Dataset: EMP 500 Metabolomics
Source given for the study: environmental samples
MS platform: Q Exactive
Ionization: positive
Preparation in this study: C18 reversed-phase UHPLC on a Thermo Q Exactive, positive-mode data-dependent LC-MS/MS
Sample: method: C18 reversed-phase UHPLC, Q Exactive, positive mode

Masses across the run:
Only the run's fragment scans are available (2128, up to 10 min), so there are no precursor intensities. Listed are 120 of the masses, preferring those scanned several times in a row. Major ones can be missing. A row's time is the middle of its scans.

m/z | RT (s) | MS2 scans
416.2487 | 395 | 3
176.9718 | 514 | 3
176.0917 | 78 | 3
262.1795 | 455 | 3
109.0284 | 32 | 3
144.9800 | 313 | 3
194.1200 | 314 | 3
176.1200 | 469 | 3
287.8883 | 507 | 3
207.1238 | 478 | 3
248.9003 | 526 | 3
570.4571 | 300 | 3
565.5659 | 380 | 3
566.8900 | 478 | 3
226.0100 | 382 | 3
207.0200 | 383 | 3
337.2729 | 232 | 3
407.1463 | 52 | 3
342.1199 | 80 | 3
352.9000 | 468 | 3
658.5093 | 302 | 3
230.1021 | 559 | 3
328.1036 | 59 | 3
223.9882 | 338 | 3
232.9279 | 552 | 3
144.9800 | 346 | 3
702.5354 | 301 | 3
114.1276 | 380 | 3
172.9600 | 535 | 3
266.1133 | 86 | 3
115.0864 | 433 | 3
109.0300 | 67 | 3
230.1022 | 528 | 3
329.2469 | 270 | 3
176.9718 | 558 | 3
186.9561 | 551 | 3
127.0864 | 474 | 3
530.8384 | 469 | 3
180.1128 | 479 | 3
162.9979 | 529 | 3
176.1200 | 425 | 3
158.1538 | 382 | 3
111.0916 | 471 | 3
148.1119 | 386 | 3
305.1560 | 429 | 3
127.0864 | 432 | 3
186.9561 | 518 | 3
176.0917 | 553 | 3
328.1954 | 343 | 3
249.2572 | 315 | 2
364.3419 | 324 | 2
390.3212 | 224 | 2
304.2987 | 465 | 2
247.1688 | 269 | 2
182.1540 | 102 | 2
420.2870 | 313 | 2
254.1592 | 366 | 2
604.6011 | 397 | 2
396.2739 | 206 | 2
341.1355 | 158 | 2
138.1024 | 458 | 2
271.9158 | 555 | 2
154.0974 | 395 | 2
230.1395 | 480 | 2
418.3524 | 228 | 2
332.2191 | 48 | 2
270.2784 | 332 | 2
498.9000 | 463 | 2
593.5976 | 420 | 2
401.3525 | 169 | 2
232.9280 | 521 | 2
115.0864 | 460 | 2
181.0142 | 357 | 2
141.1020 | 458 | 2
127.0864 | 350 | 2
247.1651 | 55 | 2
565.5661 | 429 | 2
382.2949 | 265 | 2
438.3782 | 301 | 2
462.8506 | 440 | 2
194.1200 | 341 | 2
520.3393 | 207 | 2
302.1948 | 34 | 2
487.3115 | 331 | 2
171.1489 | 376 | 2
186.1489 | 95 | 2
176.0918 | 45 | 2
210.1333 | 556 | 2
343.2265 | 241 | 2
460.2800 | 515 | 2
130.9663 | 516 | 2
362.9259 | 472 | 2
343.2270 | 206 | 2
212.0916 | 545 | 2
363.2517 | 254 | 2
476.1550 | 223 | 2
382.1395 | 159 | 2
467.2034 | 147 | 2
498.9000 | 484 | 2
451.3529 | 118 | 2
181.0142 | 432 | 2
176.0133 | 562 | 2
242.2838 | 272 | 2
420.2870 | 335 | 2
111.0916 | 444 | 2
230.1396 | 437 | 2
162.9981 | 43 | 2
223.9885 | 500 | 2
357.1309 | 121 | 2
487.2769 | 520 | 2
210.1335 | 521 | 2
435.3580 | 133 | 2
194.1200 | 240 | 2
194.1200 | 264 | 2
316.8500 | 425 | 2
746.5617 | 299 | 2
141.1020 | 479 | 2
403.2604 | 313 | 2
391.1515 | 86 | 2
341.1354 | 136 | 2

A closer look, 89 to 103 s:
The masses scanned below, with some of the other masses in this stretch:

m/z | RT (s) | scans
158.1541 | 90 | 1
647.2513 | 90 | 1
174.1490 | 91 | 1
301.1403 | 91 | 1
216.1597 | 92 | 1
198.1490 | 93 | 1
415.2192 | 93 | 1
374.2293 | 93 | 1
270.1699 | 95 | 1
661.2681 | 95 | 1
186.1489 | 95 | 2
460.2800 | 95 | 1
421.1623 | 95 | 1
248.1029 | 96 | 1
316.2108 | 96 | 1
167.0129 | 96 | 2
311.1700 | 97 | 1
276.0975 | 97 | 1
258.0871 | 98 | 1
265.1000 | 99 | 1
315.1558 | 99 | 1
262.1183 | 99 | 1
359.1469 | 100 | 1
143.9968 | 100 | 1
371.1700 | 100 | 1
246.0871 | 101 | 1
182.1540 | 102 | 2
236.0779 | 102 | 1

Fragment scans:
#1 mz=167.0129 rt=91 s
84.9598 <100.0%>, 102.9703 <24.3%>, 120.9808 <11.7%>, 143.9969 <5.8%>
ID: Reads as inorganic or metal-containing ion.

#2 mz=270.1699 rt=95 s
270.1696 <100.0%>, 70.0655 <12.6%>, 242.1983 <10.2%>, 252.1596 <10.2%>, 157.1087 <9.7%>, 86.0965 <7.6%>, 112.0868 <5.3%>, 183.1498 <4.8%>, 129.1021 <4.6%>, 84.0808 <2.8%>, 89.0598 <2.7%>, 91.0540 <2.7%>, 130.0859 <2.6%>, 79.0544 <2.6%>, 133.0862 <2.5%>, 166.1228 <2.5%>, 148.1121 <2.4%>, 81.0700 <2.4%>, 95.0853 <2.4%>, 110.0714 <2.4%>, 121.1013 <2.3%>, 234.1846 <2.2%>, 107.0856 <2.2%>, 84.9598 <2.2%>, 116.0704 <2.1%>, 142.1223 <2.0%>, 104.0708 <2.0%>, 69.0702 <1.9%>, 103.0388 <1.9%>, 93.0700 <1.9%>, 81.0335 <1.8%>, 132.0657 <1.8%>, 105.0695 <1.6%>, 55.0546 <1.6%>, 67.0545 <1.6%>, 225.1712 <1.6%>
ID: Precursor loses H2O to 252.1596. Low-mass fragments fit 166.1228 C10H16NO+, 148.1121 C10H14N+, 133.0862 C6H13O3+, 132.0657 C5H10NO3+, 121.1013 C9H13+, 116.0704 C5H10NO2+, 112.0868 C5H10N3+, 110.0714 C5H8N3+, 107.0856 C8H11+, 105.0695 C8H9+, 104.0708 C4H10NO2+, 103.0388 C4H7O3+, 95.0853 C7H11+, 93.0700 C7H9+, 91.0540 C7H7+, 89.0598 C4H9O2+, 86.0965 C5H12N+, 84.0808 C5H10N+, 81.0700 C6H9+, 81.0335 C5H5O+, 79.0544 C6H7+, 70.0655 C4H8N+, 69.0702 C5H9+, 67.0545 C5H7+, 55.0546 C4H7+.

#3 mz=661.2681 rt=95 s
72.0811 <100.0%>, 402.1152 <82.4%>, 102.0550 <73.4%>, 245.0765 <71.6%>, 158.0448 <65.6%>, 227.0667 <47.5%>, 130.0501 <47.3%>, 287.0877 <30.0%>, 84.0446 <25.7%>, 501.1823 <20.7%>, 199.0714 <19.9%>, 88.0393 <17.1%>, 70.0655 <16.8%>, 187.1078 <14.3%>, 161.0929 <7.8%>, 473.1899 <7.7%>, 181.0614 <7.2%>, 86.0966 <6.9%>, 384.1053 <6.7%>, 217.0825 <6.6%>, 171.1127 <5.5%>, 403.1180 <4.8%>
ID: Low-mass fragments fit 171.1127 C8H15N2O2+, 158.0448 C6H8NO4+, 130.0501 C5H8NO3+, 102.0550 C4H8NO2+, 88.0393 C3H6NO2+, 86.0966 C5H12N+, 84.0446 C4H6NO+, 72.0811 C4H10N+, 70.0655 C4H8N+.

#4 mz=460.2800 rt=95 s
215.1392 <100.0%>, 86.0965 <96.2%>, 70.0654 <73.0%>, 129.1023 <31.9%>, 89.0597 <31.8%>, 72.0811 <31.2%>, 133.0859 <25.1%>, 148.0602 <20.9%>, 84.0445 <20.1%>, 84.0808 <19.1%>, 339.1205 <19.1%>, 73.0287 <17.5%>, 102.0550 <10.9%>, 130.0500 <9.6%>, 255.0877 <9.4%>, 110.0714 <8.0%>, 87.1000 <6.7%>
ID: Low-mass fragments fit 133.0859 C6H13O3+, 130.0500 C5H8NO3+, 129.1023 C6H13N2O+, 110.0714 C5H8N3+, 102.0550 C4H8NO2+, 89.0597 C4H9O2+, 86.0965 C5H12N+, 84.0808 C5H10N+, 84.0445 C4H6NO+, 73.0287 C3H5O2+, 72.0811 C4H10N+, 70.0654 C4H8N+. Ranked ion formulas (unconfirmed): C25H38N3O5+ 0.47.

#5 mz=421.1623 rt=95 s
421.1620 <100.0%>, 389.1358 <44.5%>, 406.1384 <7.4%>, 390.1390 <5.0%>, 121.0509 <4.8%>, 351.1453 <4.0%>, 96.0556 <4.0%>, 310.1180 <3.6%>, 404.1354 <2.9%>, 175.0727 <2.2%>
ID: Precursor loses CH4O to 389.1358. Low-mass fragments fit 121.0509 C5H5N4+, 96.0556 C4H6N3+. Ranked ion formulas (unconfirmed): C21H21N6O4+ 0.09.

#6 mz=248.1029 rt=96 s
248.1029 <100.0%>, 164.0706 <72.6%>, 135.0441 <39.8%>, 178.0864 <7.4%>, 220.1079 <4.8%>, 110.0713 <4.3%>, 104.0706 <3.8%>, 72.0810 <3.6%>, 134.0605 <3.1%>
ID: Likely formula C12H13N3O3 ([M+H]+, ion C12H14N3O3+).
Peaks: 72.0810 = C4H10N+; 104.0706 = C4H10NO2+; 110.0713 = C5H8N3+; 134.0605 = C8H8NO+; 135.0441 = C8H7O2+; 164.0706 = C9H10NO2+ (loss of C3H4N2O); 178.0864 = C10H12NO2+ (loss of C2H2N2O); 220.1079 = C11H14N3O2+ (loss of CO); 248.1029 = C12H14N3O3+ precursor
Possible structures for C12H13N3O3 [M+H]+ (probability): CN=C1NC(=O)C(Cc2ccc3c(c2)OCO3)N1 (in silico) 0.16; CN1C(=N)NC(=O)C1Cc1ccc2c(c1)OCO2 (in silico) 0.05; CN=C1NC(=O)C(C)(c2ccc3c(c2)OCO3)N1 0.04; none of these 0.75

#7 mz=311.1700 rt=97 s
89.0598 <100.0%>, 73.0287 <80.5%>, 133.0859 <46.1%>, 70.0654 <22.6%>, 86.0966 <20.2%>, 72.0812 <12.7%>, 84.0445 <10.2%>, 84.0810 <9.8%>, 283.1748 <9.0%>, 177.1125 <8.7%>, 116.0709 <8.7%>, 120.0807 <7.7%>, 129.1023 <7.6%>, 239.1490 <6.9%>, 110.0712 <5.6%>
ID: Low-mass fragments fit 133.0859 C6H13O3+, 129.1023 C6H13N2O+, 120.0807 C8H10N+, 116.0709 C5H10NO2+, 110.0712 C5H8N3+, 89.0598 C4H9O2+, 86.0966 C5H12N+, 84.0810 C5H10N+, 84.0445 C4H6NO+, 73.0287 C3H5O2+, 72.0812 C4H10N+, 70.0654 C4H8N+. Ranked ion formulas (unconfirmed): C14H23N4O4+ 0.09.

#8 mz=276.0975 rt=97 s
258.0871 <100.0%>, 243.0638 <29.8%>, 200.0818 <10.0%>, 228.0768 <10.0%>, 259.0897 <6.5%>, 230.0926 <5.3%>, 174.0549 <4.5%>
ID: Likely formula C13H13N3O4 ([M+H]+, ion C13H14N3O4+).
Peaks: 174.0549 = C10H8NO2+; 200.0818 = C11H10N3O+ (loss of C2H4O3); 228.0768 = C12H10N3O2+ (loss of CH4O2); 230.0926 = C12H12N3O2+ (loss of CH2O2); 243.0638 = C12H9N3O3+•; 258.0871 = C13H12N3O3+ (loss of H2O)

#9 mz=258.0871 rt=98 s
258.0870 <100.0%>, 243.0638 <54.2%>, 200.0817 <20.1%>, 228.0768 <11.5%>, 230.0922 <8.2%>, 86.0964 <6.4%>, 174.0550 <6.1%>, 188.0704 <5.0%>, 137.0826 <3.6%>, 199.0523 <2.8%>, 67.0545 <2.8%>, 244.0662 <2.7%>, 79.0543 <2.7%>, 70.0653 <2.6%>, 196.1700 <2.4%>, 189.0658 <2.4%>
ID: Appears at about the same time as scan 8, and together they fit one molecule, C13H13N3O4, as [M+H]+ there and [M+H-H2O]+ here. The ion is then C13H12N3O3+.
Peaks: 67.0545 = C5H7+; 79.0543 = C6H7+; 174.0550 = C10H8NO2+ (loss of C3H4N2O); 188.0704 = C11H10NO2+ (loss of C2H2N2O); 189.0658 = C10H9N2O2+ (loss of C3H3NO); 200.0817 = C11H10N3O+ (loss of C2H2O2); 228.0768 = C12H10N3O2+ (loss of CH2O); 230.0922 = C12H12N3O2+ (loss of CO); 243.0638 = C12H9N3O3+•; 258.0870 = C13H12N3O3+ precursor

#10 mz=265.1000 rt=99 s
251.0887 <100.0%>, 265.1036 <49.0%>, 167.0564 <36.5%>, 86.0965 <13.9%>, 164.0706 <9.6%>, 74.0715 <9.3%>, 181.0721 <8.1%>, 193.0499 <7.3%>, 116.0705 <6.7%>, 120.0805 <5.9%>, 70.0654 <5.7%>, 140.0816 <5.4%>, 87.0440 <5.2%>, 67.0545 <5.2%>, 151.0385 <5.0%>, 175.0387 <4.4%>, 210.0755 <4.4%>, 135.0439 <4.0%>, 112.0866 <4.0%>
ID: Low-mass fragments fit 140.0816 C6H10N3O+, 120.0805 C8H10N+, 87.0440 C4H7O2+, 86.0965 C5H12N+, 70.0654 C4H8N+, 67.0545 C5H7+.

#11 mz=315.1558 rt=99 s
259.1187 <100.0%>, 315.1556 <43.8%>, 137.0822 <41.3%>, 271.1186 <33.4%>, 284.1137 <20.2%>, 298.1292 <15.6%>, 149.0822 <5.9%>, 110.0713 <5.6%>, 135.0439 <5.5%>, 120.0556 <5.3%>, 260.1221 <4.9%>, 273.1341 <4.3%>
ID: Likely formula C15H18N6O2 ([M+H]+, ion C15H19N6O2+). Likely class: Benzodioxoles.
Peaks: 110.0713 = C5H8N3+; 120.0556 = C6H6N3+; 135.0439 = C8H7O2+; 137.0822 = C6H9N4+; 149.0822 = C7H9N4+; 259.1187 = C13H15N4O2+ (loss of C2H4N2); 271.1186 = C14H15N4O2+ (loss of CH4N2); 273.1341 = C14H17N4O2+ (loss of CH2N2); 284.1137 = C14H14N5O2+ (loss of CH5N); 298.1292 = C15H16N5O2+ (loss of NH3); 315.1556 = C15H19N6O2+ precursor

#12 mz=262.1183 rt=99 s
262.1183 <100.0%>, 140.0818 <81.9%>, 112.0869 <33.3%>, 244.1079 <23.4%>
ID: Ion formula C13H16N3O3+; adduct and structure open.
Peaks: 112.0869 = C5H10N3+; 140.0818 = C6H10N3O+; 244.1079 = C13H14N3O2+ (loss of H2O); 262.1183 = C13H16N3O3+ precursor

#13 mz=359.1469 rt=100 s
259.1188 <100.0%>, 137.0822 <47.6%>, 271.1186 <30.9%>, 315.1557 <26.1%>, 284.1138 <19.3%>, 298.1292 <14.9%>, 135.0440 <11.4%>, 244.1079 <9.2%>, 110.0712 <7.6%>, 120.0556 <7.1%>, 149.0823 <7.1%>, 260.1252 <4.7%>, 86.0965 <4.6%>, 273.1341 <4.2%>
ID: Low-mass fragments fit 149.0823 C7H9N4+, 137.0822 C6H9N4+, 120.0556 C6H6N3+, 110.0712 C5H8N3+.

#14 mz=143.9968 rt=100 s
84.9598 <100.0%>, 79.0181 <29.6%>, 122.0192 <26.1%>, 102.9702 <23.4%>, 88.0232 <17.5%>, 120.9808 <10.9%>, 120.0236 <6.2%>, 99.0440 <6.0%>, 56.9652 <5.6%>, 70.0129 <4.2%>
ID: Reads as inorganic or metal-containing ion. A better scan would help confirm this.

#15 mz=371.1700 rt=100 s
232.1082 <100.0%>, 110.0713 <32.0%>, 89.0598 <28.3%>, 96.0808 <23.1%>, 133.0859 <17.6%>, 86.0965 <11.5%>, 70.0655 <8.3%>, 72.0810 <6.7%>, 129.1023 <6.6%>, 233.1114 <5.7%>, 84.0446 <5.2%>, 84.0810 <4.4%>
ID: Low-mass fragments fit 133.0859 C6H13O3+, 129.1023 C6H13N2O+, 110.0713 C5H8N3+, 96.0808 C6H10N+, 89.0598 C4H9O2+, 86.0965 C5H12N+, 84.0446 C4H6NO+, 72.0810 C4H10N+, 70.0655 C4H8N+. Ranked ion formulas (unconfirmed): C19H23N4O4+ 0.12.

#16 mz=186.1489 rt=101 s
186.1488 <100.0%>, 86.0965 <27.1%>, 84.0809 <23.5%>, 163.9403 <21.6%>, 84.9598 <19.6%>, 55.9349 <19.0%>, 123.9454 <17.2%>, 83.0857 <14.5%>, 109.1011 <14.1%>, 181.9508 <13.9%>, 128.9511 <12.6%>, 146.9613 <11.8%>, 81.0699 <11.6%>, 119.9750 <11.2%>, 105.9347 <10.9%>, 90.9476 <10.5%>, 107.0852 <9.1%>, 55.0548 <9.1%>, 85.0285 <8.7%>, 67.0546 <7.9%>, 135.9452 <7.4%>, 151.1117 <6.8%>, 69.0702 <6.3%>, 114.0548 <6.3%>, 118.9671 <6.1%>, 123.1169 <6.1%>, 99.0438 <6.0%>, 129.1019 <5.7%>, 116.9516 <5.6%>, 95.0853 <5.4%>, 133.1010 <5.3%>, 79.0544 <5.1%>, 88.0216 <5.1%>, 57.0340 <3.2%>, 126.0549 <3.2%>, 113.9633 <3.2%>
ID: Ion formula probably C10H20NO2+.

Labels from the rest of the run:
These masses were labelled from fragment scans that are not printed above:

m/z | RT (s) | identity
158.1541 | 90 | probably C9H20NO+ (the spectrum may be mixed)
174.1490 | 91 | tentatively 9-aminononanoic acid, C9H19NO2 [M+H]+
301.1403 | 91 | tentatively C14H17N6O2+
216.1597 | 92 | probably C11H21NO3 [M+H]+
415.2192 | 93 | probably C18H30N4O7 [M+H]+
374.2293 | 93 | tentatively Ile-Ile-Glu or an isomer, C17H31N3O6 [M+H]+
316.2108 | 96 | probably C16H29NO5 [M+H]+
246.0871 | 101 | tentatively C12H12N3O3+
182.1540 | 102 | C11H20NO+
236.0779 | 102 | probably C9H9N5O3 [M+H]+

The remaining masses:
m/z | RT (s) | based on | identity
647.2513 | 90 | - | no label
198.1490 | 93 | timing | probably [M+H-H2O]+ of the molecule that gives 216.1597 (C11H21NO3)
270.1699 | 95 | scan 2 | no label
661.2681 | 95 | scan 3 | no label
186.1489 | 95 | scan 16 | tentatively C10H20NO2+
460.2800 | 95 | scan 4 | no label
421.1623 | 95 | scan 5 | no label
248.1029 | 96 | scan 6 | probably C12H13N3O3 [M+H]+
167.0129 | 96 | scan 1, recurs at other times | probably an inorganic or metal-containing ion (perhaps background, or a peak's tail)
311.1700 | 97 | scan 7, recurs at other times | no label (perhaps background, or a peak's tail)
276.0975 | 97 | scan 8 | probably C13H13N3O4 [M+H]+
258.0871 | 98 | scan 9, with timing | probably [M+H-H2O]+ of the molecule that gives 276.0975 (C13H13N3O4)
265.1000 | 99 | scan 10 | no label
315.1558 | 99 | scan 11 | probably C15H18N6O2 [M+H]+
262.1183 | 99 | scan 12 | C13H16N3O3+
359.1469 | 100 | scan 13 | no label
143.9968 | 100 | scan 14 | probably an inorganic or metal-containing ion
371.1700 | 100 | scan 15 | no label

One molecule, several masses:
- At 92 s, 2 masses probably come from one molecule, C11H21NO3: 216.1597 [M+H]+ and 198.1490 [M+H-H2O]+.
- At 97 s, 2 masses probably come from one molecule, C13H13N3O4: 276.0975 [M+H]+ and 258.0871 [M+H-H2O]+.